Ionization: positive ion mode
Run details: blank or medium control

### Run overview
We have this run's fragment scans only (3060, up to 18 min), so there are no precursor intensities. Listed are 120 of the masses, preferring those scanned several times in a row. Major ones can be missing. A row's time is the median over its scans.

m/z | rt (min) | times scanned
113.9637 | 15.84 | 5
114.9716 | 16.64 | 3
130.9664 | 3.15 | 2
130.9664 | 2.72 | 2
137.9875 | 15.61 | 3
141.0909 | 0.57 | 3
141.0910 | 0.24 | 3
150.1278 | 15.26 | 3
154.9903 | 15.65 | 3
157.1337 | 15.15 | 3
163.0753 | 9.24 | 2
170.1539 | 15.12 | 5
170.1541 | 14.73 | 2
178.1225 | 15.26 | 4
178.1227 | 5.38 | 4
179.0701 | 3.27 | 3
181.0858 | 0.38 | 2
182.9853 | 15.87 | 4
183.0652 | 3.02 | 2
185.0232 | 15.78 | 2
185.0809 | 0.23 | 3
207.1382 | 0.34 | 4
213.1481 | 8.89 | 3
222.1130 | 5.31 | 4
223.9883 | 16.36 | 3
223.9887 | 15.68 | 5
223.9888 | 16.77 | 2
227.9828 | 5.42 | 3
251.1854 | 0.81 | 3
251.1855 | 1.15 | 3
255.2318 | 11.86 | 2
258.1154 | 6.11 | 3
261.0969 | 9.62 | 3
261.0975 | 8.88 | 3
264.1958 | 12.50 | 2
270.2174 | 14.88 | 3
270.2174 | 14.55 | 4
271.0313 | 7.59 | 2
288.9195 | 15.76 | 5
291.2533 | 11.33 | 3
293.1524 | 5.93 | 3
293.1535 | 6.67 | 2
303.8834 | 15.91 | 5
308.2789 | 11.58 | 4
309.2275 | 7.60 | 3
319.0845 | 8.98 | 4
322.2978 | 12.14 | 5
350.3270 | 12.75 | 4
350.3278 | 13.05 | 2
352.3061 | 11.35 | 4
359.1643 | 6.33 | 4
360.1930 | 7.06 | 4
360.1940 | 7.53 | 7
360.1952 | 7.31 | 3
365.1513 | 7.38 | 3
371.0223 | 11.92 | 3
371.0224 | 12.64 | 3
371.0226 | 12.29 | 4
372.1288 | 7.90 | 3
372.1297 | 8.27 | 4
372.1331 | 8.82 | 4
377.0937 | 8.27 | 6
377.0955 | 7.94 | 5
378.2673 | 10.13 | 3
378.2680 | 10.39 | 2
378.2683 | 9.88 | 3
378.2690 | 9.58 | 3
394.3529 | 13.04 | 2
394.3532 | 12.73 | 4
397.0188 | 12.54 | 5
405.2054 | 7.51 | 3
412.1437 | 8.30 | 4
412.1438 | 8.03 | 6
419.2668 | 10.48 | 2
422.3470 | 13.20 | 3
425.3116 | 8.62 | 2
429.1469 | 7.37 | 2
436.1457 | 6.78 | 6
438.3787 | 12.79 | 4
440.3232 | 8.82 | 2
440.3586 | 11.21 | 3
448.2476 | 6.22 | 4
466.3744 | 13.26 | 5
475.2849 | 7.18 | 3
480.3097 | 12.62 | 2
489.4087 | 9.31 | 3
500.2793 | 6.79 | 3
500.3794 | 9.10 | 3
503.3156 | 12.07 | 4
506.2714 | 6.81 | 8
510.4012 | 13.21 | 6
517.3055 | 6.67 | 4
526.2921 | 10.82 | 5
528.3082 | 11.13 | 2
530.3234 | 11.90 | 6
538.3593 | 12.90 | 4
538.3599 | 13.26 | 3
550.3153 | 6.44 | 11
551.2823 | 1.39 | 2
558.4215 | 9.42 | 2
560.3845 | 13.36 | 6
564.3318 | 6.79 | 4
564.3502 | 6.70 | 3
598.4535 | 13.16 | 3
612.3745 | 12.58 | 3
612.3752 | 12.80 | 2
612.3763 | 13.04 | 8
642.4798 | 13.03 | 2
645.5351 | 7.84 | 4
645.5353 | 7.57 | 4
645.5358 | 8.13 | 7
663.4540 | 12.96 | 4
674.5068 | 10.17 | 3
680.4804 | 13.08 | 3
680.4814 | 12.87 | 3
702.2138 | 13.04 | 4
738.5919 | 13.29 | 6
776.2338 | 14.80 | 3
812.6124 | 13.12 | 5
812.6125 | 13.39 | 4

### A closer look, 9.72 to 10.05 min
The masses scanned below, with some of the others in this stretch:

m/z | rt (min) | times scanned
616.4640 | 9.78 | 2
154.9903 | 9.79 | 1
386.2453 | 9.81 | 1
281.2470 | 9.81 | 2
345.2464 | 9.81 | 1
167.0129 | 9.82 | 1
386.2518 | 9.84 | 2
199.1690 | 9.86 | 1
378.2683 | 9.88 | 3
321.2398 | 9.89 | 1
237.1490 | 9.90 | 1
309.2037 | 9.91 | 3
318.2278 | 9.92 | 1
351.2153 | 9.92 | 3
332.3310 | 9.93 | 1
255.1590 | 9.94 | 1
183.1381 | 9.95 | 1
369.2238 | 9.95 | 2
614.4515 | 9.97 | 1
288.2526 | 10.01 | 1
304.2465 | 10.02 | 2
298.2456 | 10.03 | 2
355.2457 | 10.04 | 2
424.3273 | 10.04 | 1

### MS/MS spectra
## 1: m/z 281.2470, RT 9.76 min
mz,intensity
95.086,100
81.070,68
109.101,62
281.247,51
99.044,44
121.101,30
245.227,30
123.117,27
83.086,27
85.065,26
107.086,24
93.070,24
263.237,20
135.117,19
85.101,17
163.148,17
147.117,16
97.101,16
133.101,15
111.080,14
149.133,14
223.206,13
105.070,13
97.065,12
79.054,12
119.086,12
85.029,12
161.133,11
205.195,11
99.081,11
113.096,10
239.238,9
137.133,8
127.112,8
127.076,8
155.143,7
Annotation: Composition C18H33O2+; not identified further. Confidence 1.00. Likely class: Fatty Acyls.
Peaks: 281.247: C18H33O2+ precursor; 263.237: C18H31O+ (H2O lost); 245.227: C18H29+ (2 H2O lost); 239.238: C16H31O+ (C2H2O lost); 223.206: C15H27O+ (C3H6O lost); 205.195: C15H25+ (C3H8O2 lost); 163.148: C12H19+; 155.143: C10H19O+; 149.133: C11H17+; 147.117: C11H15+; 137.133: C10H17+; 135.117: C10H15+; 133.101: C10H13+; 127.112: C8H15O+; 127.076: C7H11O2+; 123.117: C9H15+; 121.101: C9H13+; 119.086: C9H11+; 113.096: C7H13O+; 111.080: C7H11O+; 109.101: C8H13+; 107.086: C8H11+; 105.070: C8H9+; 99.081: C6H11O+; 99.044: C5H7O2+; 97.101: C7H13+; 97.065: C6H9O+; 95.086: C7H11+; 93.070: C7H9+; 85.101: C6H13+; 85.065: C5H9O+; 85.029: C4H5O2+; 83.086: C6H11+; 81.070: C6H9+; 79.054: C6H7+

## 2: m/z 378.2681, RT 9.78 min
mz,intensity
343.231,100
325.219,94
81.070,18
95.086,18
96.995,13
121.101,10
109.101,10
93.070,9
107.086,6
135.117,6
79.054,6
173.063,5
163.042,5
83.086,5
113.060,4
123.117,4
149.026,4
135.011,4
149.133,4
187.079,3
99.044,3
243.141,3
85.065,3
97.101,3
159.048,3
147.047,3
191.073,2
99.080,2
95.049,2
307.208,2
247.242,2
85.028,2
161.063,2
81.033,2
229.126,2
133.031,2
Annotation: Losses from the precursor: H2O + NH3 to 343.231. By mass alone: 135.117 C10H15+, 121.101 C9H13+, 109.101 C8H13+, 107.086 C8H11+, 95.086 C7H11+, 93.070 C7H9+, 81.070 C6H9+, 79.054 C6H7+. Formula candidates: C19H40NO4S+ 0.46. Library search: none.

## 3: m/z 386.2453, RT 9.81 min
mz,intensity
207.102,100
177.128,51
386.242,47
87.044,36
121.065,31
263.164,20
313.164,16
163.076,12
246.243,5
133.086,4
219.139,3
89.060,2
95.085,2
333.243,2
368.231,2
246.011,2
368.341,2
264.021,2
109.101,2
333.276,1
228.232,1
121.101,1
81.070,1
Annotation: By mass alone: 87.044 C4H7O2+. Formula candidates: C22H32N3O3+ 0.13. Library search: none.

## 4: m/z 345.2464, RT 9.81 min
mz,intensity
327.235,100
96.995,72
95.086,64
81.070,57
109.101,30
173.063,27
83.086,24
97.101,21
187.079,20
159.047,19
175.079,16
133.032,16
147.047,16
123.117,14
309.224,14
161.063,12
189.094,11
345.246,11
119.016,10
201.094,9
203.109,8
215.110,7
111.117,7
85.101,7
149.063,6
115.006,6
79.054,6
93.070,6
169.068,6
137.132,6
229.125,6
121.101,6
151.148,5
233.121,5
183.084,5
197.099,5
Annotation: Losses from the precursor: H2O to 327.235, 2 H2O to 309.224. Formula candidates: C19H37O3S+ 0.59. Assuming C19H37O3S+: fragments: 327.235 C19H35O2S+, 309.224 C19H33OS+, 233.121 C11H21O3S+, 229.125 C12H21O2S+, 215.110 C11H19O2S+, 203.109 C10H19O2S+, 201.094 C10H17O2S+, 189.094 C9H17O2S+, 187.079 C9H15O2S+, 183.084 C10H15OS+, 175.079 C8H15O2S+, 173.063 C8H13O2S+, 169.068 C9H13OS+, 161.063 C7H13O2S+, 159.047 C7H11O2S+, 151.148 C11H19+, 149.063 C6H13O2S+, 147.047 C6H11O2S+, 137.132 C10H17+, 133.032 C5H9O2S+, 123.117 C9H15+, 121.101 C9H13+, 119.016 C4H7O2S+, 111.117 C8H15+, 109.101 C8H13+, 97.101 C7H13+, 96.995 CH5O3S+, 95.086 C7H11+, 93.070 C7H9+, 85.101 C6H13+, 83.086 C6H11+, 81.070 C6H9+, 79.054 C6H7+. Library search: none.

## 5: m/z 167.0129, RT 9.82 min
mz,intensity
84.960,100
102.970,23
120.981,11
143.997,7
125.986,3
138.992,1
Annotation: Likely inorganic or metal-containing ion. Confidence 0.80.

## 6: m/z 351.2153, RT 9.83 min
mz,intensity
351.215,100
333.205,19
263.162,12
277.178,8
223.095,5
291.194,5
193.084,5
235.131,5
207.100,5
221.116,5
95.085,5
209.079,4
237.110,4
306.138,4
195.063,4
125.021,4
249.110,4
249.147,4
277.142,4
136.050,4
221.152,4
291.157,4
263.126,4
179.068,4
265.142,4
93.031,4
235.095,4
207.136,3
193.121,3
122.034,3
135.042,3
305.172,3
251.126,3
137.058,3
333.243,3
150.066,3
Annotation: Likely formula C18H32O5 ([M+Na]+, ion C18H32NaO5+). This ion alone may not settle the call. Confidence 0.70.
Peaks: 351.215: C18H32NaO5+ precursor; 333.205: C18H30NaO4+ (H2O lost); 305.172: C16H26NaO4+ (C2H6O lost); 291.194: C16H28NaO3+ (C2H4O2 lost); 291.157: C15H24NaO4+ (C3H8O lost); 277.142: C14H22NaO4+ (C4H10O lost); 263.126: C13H20NaO4+ (C5H12O lost); 251.126: C12H20NaO4+; 249.110: C12H18NaO4+; 237.110: C11H18NaO4+; 235.131: C12H20NaO3+; 235.095: C11H16NaO4+; 223.095: C10H16NaO4+; 221.116: C11H18NaO3+; 209.079: C9H14NaO4+; 207.136: C11H20NaO2+; 207.100: C10H16NaO3+; 195.063: C8H12NaO4+; 193.084: C9H14NaO3+; 179.068: C8H12NaO3+; 137.058: C6H10NaO2+; 135.042: C6H8NaO2+; 125.021: C4H6NaO3+; 95.085: C7H11+; 93.031: C4H6NaO+

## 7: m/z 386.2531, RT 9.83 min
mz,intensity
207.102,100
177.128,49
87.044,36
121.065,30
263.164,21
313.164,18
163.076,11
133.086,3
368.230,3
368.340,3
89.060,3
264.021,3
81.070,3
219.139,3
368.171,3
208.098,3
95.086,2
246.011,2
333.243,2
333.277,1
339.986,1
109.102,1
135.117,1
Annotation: Likely Cc1cc(CCC(=O)OCCOCCOCCO)cc(C(C)(C)C)c1O (C20H32O6, [M+NH4]+). Confidence 0.80.
Chance of each structure for C20H32O6 [M+NH4]+: Cc1cc(CCC(=O)OCCOCCOCCO)cc(C(C)(C)C)c1O 0.80; none of these 0.20
Peaks: 313.164: C16H25O6+ (piece *c1cc(CCC(=O)OCCOCCOCCO)cc(C)c1O); 207.102: C12H15O3+; 177.128: C12H17O+ (piece *Cc1cc(C)c(O)c(C(C)(C)C)c1); 163.076: C10H11O2+; 121.065: C8H9O+; 87.044: C4H7O2+

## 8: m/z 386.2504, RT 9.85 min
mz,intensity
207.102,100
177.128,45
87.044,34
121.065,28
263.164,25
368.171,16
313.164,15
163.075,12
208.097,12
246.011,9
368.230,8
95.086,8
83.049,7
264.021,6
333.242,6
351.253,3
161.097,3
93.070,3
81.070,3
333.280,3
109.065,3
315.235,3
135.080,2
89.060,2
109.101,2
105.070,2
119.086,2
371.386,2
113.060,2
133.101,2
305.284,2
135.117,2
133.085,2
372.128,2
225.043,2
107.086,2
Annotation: By mass alone: 95.086 C7H11+, 87.044 C4H7O2+. No formula scored well. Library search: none.

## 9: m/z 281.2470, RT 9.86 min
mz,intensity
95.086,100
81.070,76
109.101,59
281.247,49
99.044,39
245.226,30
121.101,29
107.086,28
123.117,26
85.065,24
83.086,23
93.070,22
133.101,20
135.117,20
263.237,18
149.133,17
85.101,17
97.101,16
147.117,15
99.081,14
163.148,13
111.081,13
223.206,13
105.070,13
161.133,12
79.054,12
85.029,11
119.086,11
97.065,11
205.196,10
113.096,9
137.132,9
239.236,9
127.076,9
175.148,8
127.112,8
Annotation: Composition C18H33O2+; not identified further. Confidence 1.00.
Peaks: 281.247: C18H33O2+ precursor; 263.237: C18H31O+ (H2O lost); 245.226: C18H29+ (2 H2O lost); 239.236: C16H31O+ (C2H2O lost); 223.206: C15H27O+ (C3H6O lost); 205.196: C15H25+ (C3H8O2 lost); 163.148: C12H19+; 149.133: C11H17+; 147.117: C11H15+; 137.132: C10H17+; 135.117: C10H15+; 133.101: C10H13+; 127.112: C8H15O+; 127.076: C7H11O2+; 123.117: C9H15+; 121.101: C9H13+; 119.086: C9H11+; 113.096: C7H13O+; 111.081: C7H11O+; 109.101: C8H13+; 107.086: C8H11+; 105.070: C8H9+; 99.081: C6H11O+; 99.044: C5H7O2+; 97.101: C7H13+; 97.065: C6H9O+; 95.086: C7H11+; 93.070: C7H9+; 85.101: C6H13+; 85.065: C5H9O+; 85.029: C4H5O2+; 83.086: C6H11+; 81.070: C6H9+; 79.054: C6H7+

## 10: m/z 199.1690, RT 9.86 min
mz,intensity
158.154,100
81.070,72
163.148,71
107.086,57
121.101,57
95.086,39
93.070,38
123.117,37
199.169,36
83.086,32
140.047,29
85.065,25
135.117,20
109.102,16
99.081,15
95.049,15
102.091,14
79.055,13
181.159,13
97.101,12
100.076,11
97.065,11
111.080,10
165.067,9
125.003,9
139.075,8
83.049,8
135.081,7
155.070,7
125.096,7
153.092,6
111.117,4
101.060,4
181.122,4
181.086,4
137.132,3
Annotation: Likely formula C12H22O2 ([M+H]+, ion C12H23O2+). Confidence 0.80.
Peaks: 199.169: C12H23O2+ precursor; 181.159: C12H21O+ (H2O lost); 163.148: C12H19+ (2 H2O lost); 135.117: C10H15+; 125.096: C8H13O+ (C4H10O lost); 123.117: C9H15+ (C3H8O2 lost); 121.101: C9H13+; 111.080: C7H11O+ (C5H12O lost); 109.102: C8H13+ (C4H10O2 lost); 107.086: C8H11+; 99.081: C6H11O+; 97.101: C7H13+; 97.065: C6H9O+; 95.086: C7H11+; 95.049: C6H7O+; 93.070: C7H9+; 85.065: C5H9O+; 83.086: C6H11+; 83.049: C5H7O+; 81.070: C6H9+; 79.055: C6H7+

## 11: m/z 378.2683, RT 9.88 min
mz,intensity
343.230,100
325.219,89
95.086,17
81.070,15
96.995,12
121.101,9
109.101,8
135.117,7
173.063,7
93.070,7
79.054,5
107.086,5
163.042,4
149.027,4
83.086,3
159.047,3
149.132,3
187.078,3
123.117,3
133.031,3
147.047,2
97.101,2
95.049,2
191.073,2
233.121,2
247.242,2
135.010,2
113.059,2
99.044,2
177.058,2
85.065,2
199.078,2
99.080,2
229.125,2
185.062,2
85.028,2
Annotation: Losses from the precursor: H2O + NH3 to 343.230. By mass alone: 121.101 C9H13+, 109.101 C8H13+, 95.086 C7H11+, 93.070 C7H9+, 81.070 C6H9+, 79.054 C6H7+. Formula candidates: C19H40NO4S+ 0.35. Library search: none.

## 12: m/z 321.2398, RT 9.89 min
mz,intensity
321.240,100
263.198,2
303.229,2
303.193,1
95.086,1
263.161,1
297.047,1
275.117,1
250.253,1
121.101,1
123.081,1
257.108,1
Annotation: Tentatively the lipid FA 18:1;O (C18H34O3, [M+Na]+). Confidence 0.61.
Peaks: 321.240: C18H34NaO3+ precursor; 303.229: C18H32NaO2+ (H2O lost); 263.161: C14H24NaO3+ (C4H10 lost); 123.081: C8H11O+; 121.101: C9H13+; 95.086: C7H11+

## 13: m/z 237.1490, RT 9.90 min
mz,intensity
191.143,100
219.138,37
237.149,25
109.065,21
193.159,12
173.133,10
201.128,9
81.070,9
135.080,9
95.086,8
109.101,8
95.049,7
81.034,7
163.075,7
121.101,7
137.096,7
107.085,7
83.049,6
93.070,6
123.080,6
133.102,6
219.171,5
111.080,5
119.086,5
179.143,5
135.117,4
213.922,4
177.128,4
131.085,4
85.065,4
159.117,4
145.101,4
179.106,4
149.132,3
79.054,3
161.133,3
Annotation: Likely formula C14H20O3 ([M+H]+, ion C14H21O3+). Confidence 0.97.
Peaks: 237.149: C14H21O3+ precursor; 219.138: C14H19O2+ (H2O lost); 201.128: C14H17O+ (2 H2O lost); 193.159: C13H21O+ (CO2 lost); 191.143: C13H19O+ (CH2O2 lost); 179.143: C12H19O+ (C2H2O2 lost); 177.128: C12H17O+ (C2H4O2 lost); 173.133: C13H17+ (CH2O2 + H2O lost); 163.075: C10H11O2+ (C4H10O lost); 137.096: C9H13O+; 135.117: C10H15+; 135.080: C9H11O+; 133.102: C10H13+; 131.085: C10H11+; 123.080: C8H11O+; 121.101: C9H13+; 119.086: C9H11+; 111.080: C7H11O+; 109.101: C8H13+; 109.065: C7H9O+; 107.085: C8H11+; 95.086: C7H11+; 95.049: C6H7O+; 93.070: C7H9+; 83.049: C5H7O+; 81.070: C6H9+; 81.034: C5H5O+

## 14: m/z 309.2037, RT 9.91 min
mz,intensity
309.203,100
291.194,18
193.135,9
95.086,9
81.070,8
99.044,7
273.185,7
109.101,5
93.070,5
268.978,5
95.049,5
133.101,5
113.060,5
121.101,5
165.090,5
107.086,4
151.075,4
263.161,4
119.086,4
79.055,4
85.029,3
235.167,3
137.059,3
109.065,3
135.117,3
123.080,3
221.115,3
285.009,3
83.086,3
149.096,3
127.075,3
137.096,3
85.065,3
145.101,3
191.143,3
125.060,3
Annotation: Best ion formula, uncertain: C18H29O4+. This scan alone may not settle the call. Confidence 0.83.
Peaks: 309.203: C18H29O4+ precursor; 291.194: C18H27O3+ (H2O lost); 273.185: C18H25O2+ (2 H2O lost); 191.143: C13H19O+; 165.090: C10H13O2+; 151.075: C9H11O2+; 149.096: C10H13O+; 145.101: C11H13+; 137.096: C9H13O+; 137.059: C8H9O2+; 135.117: C10H15+; 133.101: C10H13+; 127.075: C7H11O2+; 125.060: C7H9O2+; 123.080: C8H11O+; 121.101: C9H13+; 119.086: C9H11+; 113.060: C6H9O2+; 109.101: C8H13+; 109.065: C7H9O+; 107.086: C8H11+; 99.044: C5H7O2+; 95.086: C7H11+; 95.049: C6H7O+; 93.070: C7H9+; 85.065: C5H9O+; 85.029: C4H5O2+; 83.086: C6H11+; 81.070: C6H9+; 79.055: C6H7+

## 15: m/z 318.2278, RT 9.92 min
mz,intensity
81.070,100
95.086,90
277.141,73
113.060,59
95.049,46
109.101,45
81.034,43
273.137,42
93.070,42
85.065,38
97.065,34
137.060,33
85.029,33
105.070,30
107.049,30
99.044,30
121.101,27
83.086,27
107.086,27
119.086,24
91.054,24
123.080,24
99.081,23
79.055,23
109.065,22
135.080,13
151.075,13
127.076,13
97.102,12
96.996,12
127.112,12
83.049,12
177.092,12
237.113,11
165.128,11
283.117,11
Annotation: By mass alone: 119.086 C9H11+, 109.101 C8H13+, 107.086 C8H11+, 105.070 C8H9+, 97.102 C7H13+, 95.086 C7H11+, 93.070 C7H9+, 91.054 C7H7+, 85.029 C4H5O2+, 83.086 C6H11+, 81.070 C6H9+, 79.055 C6H7+. Commonly read as 91.054 (benzyl or tropylium), though other structures fit. No formula scored well. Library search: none.

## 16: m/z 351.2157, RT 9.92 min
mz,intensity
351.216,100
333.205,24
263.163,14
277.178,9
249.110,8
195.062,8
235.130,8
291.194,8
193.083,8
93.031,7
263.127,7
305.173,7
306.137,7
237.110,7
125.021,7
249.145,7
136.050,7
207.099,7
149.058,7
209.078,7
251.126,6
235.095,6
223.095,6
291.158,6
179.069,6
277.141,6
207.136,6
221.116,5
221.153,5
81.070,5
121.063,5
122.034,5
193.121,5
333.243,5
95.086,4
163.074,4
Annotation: Likely formula C18H32O5 ([M+Na]+, ion C18H32NaO5+). This ion alone may not settle the call. Confidence 0.80.
Peaks: 351.216: C18H32NaO5+ precursor; 333.205: C18H30NaO4+ (H2O lost); 305.173: C16H26NaO4+ (C2H6O lost); 291.194: C16H28NaO3+ (C2H4O2 lost); 291.158: C15H24NaO4+ (C3H8O lost); 277.141: C14H22NaO4+ (C4H10O lost); 263.127: C13H20NaO4+ (C5H12O lost); 251.126: C12H20NaO4+; 249.145: C13H22NaO3+; 249.110: C12H18NaO4+; 237.110: C11H18NaO4+; 235.130: C12H20NaO3+; 235.095: C11H16NaO4+; 223.095: C10H16NaO4+; 221.116: C11H18NaO3+; 209.078: C9H14NaO4+; 207.099: C10H16NaO3+; 195.062: C8H12NaO4+; 193.083: C9H14NaO3+; 163.074: C8H12NaO2+; 149.058: C7H10NaO2+; 125.021: C4H6NaO3+; 121.063: C6H10NaO+; 95.086: C7H11+; 93.031: C4H6NaO+; 81.070: C6H9+

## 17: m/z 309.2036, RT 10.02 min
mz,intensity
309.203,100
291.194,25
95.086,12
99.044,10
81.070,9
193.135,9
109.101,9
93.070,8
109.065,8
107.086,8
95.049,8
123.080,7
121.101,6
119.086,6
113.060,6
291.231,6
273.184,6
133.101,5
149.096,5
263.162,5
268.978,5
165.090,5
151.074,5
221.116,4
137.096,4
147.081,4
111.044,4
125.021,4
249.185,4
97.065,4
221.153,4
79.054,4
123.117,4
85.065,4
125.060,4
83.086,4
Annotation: Composition C18H29O4+; not identified further. This scan alone may not settle the call. Confidence 0.95.
Peaks: 309.203: C18H29O4+ precursor; 291.194: C18H27O3+ (H2O lost); 273.184: C18H25O2+ (2 H2O lost); 249.185: C16H25O2+ (C2H4O2 lost); 221.153: C14H21O2+ (C4H8O2 lost); 221.116: C13H17O3+ (C5H12O lost); 165.090: C10H13O2+; 149.096: C10H13O+; 147.081: C10H11O+; 137.096: C9H13O+; 133.101: C10H13+; 125.060: C7H9O2+; 123.117: C9H15+; 123.080: C8H11O+; 121.101: C9H13+; 119.086: C9H11+; 113.060: C6H9O2+; 111.044: C6H7O2+; 109.101: C8H13+; 109.065: C7H9O+; 107.086: C8H11+; 99.044: C5H7O2+; 97.065: C6H9O+; 95.086: C7H11+; 95.049: C6H7O+; 93.070: C7H9+; 85.065: C5H9O+; 83.086: C6H11+; 81.070: C6H9+; 79.054: C6H7+

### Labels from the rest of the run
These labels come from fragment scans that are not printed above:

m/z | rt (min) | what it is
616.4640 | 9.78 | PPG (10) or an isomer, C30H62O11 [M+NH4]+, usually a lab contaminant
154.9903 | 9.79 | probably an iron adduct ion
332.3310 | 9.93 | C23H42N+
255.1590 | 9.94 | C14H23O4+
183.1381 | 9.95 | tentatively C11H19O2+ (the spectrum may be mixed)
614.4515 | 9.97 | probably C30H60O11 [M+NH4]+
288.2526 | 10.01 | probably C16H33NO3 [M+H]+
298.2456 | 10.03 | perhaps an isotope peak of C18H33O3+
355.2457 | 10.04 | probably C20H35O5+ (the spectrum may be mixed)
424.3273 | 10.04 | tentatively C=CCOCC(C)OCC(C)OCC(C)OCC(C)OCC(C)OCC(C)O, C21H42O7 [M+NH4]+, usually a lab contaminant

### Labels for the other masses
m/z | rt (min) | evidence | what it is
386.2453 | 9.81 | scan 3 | not assigned
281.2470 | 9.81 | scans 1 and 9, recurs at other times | C18H33O2+ (perhaps background, or a peak's tail)
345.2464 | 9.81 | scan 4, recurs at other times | not assigned (perhaps background, or a peak's tail)
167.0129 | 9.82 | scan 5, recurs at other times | probably an inorganic or metal-containing ion (perhaps background, or a peak's tail)
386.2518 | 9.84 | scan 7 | likely Cc1cc(CCC(=O)OCCOCCOCCO)cc(C(C)(C)C)c1O, C20H32O6 [M+NH4]+, usually a lab contaminant
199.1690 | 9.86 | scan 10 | probably C12H22O2 [M+H]+
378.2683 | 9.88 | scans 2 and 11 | not assigned
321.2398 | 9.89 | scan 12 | tentatively FA 18:1;O, C18H34O3 [M+Na]+
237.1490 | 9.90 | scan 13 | probably C14H20O3 [M+H]+
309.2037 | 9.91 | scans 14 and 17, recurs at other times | tentatively C18H29O4+ (perhaps background, or a peak's tail)
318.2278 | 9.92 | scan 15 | not assigned
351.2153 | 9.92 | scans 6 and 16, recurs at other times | probably C18H32O5 [M+Na]+ (perhaps background, or a peak's tail)
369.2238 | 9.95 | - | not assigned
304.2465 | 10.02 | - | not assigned